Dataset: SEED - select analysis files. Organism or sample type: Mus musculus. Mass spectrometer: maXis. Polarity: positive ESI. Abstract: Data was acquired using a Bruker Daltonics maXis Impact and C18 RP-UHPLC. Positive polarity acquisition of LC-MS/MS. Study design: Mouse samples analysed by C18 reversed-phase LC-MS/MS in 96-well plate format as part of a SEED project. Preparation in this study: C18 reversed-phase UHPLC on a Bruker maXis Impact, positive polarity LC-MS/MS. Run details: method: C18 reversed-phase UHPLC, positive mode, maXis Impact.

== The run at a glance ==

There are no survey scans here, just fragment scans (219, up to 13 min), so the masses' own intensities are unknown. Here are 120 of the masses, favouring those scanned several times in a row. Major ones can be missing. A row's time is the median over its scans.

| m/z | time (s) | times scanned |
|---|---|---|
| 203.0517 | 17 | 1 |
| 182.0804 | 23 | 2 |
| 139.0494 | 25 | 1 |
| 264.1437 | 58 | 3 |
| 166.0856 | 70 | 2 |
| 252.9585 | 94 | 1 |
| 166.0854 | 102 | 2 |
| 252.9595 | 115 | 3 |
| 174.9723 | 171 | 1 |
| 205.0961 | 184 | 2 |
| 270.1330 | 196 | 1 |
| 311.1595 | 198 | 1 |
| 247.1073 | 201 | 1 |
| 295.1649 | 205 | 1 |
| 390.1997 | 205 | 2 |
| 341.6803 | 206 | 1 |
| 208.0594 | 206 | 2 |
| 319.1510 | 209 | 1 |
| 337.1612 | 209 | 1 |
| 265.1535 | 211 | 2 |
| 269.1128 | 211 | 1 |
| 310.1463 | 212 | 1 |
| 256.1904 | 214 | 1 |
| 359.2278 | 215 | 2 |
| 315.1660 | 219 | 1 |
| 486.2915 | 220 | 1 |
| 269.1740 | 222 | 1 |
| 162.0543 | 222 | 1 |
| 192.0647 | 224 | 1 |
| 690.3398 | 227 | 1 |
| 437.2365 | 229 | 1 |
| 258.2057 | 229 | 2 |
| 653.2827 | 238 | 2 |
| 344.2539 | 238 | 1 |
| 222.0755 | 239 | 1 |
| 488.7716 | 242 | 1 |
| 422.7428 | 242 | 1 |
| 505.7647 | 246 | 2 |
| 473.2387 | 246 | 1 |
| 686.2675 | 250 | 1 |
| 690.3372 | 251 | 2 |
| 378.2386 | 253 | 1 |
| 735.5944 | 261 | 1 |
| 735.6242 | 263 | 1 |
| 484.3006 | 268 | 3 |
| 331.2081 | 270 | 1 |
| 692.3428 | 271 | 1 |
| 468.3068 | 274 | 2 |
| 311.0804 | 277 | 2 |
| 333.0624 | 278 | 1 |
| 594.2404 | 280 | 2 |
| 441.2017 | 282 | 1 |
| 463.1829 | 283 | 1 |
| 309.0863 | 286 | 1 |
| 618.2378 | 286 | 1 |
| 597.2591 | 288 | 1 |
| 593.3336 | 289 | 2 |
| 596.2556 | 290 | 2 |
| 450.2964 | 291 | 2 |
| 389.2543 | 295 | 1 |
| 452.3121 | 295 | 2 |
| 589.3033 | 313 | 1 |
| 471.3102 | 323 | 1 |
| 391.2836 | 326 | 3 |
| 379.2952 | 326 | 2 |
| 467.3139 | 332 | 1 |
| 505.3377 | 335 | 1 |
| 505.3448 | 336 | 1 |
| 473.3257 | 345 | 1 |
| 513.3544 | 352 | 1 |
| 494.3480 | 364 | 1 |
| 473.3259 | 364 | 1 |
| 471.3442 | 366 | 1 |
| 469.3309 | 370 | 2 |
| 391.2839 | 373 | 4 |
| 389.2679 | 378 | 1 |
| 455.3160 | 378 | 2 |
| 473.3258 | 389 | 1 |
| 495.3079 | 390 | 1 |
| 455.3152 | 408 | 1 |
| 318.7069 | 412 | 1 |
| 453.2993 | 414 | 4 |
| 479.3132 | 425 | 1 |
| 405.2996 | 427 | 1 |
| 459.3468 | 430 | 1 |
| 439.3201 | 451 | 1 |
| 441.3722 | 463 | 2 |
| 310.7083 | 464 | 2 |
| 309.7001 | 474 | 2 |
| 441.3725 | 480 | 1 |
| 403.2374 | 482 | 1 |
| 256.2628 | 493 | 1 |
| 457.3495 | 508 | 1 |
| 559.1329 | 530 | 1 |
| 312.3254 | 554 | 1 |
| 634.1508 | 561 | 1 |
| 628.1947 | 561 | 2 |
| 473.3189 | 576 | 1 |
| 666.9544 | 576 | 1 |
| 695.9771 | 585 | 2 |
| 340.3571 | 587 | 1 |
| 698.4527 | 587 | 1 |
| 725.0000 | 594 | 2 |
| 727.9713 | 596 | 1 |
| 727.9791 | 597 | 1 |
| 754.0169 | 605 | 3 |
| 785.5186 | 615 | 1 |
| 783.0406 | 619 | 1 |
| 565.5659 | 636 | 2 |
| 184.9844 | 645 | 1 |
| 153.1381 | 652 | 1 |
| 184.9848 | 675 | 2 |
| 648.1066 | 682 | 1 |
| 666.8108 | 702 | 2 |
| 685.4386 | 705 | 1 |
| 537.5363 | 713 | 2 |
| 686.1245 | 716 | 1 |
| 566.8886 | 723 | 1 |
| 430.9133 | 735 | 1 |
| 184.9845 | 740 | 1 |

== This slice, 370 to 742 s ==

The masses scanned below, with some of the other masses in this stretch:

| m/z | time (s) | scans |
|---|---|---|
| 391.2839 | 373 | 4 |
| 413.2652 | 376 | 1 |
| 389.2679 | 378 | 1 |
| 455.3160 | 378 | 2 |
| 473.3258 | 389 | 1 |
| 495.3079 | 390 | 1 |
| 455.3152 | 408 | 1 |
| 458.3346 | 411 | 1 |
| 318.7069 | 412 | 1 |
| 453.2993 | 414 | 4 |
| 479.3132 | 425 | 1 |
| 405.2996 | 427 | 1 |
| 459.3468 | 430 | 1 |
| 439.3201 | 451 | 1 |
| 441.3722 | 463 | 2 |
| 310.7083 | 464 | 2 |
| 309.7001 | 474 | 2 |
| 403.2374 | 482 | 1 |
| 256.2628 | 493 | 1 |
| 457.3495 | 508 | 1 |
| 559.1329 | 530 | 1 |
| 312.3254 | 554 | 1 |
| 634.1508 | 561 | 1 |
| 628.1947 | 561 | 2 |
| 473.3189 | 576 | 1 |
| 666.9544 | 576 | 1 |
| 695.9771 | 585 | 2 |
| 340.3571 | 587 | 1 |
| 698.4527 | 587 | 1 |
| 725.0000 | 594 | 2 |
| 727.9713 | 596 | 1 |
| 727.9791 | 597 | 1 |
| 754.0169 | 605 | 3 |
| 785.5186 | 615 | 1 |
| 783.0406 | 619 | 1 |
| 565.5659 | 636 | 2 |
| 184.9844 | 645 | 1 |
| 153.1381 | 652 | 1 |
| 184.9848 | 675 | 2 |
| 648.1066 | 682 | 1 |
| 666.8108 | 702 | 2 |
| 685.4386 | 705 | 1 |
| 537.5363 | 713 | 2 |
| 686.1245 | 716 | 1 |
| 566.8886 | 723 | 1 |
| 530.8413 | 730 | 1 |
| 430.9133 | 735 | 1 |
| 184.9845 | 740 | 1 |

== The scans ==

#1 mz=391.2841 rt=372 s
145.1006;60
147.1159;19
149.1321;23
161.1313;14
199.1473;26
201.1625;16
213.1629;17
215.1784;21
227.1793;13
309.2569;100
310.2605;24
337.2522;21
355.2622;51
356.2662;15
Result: Fragments: 355.2622 C24H35O2+, 337.2522 C24H33O+, 309.2569 C23H33+, 199.1473 C15H19+, 149.1321 C11H17+, 145.1006 C11H13+. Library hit: 12-Ketolithocholic acid; C24H38O4; [M+H]+; C1CC2CC(O)CCC2(C)C2CC(=O)C3(C)C(C(C)CCC(=O)O)CCC3C12. Compound class: Steroids and steroid derivatives.

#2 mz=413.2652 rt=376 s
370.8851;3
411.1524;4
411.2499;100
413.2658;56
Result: Comes out with scan 1, and together they fit one molecule, C24H38O4, as [M+H]+ there and [M+Na]+ here. The ion is then C24H38NaO4+.

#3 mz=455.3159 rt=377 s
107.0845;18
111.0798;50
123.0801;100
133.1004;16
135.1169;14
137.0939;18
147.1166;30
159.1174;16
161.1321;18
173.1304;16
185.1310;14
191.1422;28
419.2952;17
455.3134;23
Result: Assigned product ions: 123.0801 C8H11O+, 111.0798 C7H11O+. Likely formula C29H42O4 ([M+H]+, ion C29H43O4+). (p = 0.72)

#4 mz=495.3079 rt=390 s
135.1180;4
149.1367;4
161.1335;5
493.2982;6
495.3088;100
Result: Ion formula C29H44NaO5+; adduct and structure open. This ion alone may not settle the call.

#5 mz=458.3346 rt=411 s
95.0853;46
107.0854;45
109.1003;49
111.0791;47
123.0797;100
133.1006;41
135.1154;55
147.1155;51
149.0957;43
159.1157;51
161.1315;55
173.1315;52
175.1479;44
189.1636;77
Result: Best ion formula, uncertain: C29H45O4+. The selected precursor is its M+1 isotope peak. (p = 0.83)

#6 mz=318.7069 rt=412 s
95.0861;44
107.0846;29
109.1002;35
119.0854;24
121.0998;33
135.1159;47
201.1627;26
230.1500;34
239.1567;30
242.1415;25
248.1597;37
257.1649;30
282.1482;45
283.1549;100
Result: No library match. No formula scored well. Small ions: 109.1002 C8H13+, 107.0846 C8H11+, 95.0861 C7H11+.

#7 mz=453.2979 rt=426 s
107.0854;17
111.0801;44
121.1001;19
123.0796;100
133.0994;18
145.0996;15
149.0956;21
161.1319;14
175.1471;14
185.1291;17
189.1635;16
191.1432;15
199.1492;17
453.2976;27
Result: Fragment formulas: 189.1635 C14H21+, 149.0956 C10H13O+, 123.0796 C8H11O+, 121.1001 C9H13+, 111.0801 C7H11O+, 107.0854 C8H11+. Best ion formula, uncertain: C29H41O4+. (p = 0.56)

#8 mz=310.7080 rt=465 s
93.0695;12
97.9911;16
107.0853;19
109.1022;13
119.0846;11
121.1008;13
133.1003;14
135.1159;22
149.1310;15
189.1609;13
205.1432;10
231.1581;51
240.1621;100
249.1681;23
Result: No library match. No formula scored well. Small ions: 107.0853 C8H11+, 93.0695 C7H9+.

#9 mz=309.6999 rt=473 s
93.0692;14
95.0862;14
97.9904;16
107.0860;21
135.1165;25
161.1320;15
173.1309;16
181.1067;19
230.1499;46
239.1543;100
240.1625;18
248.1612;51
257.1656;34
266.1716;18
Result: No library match. No formula scored well. Small ions: 107.0860 C8H11+, 95.0862 C7H11+, 93.0692 C7H9+.

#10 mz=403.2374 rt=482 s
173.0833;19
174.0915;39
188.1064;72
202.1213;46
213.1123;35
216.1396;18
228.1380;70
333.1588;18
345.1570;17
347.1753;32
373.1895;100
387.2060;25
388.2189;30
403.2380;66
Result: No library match. Candidate ion formulas, none certain: C18H35N4O4S+ 0.20. Mass differences fit C4H8 to 347.1753.

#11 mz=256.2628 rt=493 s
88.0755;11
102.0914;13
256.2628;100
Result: Likely formula C16H33NO ([M+H]+, ion C16H34NO+). (p = 0.89)

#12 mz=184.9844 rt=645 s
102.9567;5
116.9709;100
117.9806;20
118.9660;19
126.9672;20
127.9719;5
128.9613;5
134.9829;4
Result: Likely inorganic or metal-containing ion. (p = 0.80)

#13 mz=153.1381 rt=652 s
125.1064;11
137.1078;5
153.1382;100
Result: Best ion formula, uncertain: C9H17N2+. (p = 0.90) Likely class: Azepanes. A better scan would help confirm this.

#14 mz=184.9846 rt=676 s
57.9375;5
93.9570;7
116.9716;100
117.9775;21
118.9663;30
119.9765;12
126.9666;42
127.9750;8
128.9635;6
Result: Likely inorganic or metal-containing ion. (p = 0.80)

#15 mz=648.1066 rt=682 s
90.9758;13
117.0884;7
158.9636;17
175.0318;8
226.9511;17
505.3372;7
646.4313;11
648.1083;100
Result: Likely inorganic or metal-containing ion. (p = 0.80)

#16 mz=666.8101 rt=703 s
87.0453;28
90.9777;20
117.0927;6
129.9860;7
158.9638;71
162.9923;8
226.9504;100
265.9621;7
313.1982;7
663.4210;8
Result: Likely inorganic or metal-containing ion. (p = 0.80)

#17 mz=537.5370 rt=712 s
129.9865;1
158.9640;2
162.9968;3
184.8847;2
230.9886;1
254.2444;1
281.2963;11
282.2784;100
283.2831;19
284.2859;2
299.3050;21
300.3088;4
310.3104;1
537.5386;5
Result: [M+H]+ of C34H68N2O2; a weak lead is N-[2-(hexadecanoylamino)ethyl]hexadecanamide, CCCCCCCCCCCCCCCC(=O)NCCNC(=O)CCCCCCCCCCCCCCC or something close to it. A better scan would help confirm this. (p = 0.52)

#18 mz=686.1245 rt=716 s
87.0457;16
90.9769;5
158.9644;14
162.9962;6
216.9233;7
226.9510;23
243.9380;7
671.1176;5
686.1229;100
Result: Likely inorganic or metal-containing ion. (p = 0.80)

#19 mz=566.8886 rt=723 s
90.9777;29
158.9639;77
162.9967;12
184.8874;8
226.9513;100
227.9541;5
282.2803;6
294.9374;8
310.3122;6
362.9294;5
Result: Likely salt cluster ion. (p = 0.80)

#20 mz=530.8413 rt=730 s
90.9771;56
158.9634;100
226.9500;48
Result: Probably not a sample metabolite as such: salt cluster ion, C5H9O12Cl2Na7K+. (p = 0.85)

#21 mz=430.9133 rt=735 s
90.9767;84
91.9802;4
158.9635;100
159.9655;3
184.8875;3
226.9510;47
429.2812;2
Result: Likely salt cluster ion. (p = 0.84)

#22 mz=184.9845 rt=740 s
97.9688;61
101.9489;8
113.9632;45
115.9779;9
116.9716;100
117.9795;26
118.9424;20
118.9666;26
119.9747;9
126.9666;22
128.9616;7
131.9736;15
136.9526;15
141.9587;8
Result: Likely inorganic or metal-containing ion. A better scan would help confirm this. (p = 0.78)

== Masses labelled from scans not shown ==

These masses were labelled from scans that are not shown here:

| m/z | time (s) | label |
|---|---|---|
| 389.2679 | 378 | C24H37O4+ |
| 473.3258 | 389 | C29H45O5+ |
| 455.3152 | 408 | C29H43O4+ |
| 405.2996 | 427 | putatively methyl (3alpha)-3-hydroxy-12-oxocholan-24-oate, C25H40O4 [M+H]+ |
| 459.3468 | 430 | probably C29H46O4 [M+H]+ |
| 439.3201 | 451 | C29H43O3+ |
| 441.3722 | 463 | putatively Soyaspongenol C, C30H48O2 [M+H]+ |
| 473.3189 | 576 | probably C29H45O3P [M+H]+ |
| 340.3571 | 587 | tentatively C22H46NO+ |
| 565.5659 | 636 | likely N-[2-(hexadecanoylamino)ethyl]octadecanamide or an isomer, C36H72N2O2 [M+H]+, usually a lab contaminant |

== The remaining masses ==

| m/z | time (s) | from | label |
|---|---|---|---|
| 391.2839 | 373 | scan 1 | putatively 12-Ketolithocholic acid, C24H38O4 [M+H]+ |
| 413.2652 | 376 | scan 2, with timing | probably [M+Na]+ of the molecule that gives 391.2839 (putatively 12-Ketolithocholic acid) |
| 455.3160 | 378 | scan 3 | probably C29H42O4 [M+H]+ |
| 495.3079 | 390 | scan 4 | probably C29H44NaO5+ |
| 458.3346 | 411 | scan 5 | perhaps an isotope peak of C29H45O4+ |
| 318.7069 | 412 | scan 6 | unassigned |
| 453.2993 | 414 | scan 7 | tentatively C29H41O4+ |
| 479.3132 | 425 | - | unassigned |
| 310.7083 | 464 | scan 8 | unassigned |
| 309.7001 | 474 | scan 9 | unassigned |
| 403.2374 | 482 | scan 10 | unassigned |
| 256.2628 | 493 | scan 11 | probably C16H33NO [M+H]+ |
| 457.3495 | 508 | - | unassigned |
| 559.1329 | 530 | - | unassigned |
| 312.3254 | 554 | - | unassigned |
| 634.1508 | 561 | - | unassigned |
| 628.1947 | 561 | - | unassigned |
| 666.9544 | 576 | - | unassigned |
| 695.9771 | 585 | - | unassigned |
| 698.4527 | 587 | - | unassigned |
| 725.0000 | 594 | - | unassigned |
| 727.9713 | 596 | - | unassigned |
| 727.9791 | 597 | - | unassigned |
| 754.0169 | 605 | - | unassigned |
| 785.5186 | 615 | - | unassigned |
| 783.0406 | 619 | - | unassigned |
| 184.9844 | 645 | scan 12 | probably an inorganic or metal-containing ion |
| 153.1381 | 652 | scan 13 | tentatively C9H17N2+ |
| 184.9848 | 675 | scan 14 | probably an inorganic or metal-containing ion |
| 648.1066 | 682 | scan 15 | probably an inorganic or metal-containing ion |
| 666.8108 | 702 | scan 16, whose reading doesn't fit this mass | unassigned |
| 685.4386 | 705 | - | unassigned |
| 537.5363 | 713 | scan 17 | tentatively N-[2-(hexadecanoylamino)ethyl]hexadecanamide or an isomer, C34H68N2O2 [M+H]+, usually a lab contaminant |
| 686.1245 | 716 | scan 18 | probably an inorganic or metal-containing ion |
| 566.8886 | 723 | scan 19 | probably a salt cluster ion |
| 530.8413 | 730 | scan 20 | probably a salt cluster ion |
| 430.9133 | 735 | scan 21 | probably a salt cluster ion |
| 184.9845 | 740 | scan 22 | probably an inorganic or metal-containing ion |

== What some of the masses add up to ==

- At 373 s, 2 masses probably come from one molecule, putatively 12-Ketolithocholic acid (C24H38O4): 391.2839 [M+H]+ and 413.2652 [M+Na]+.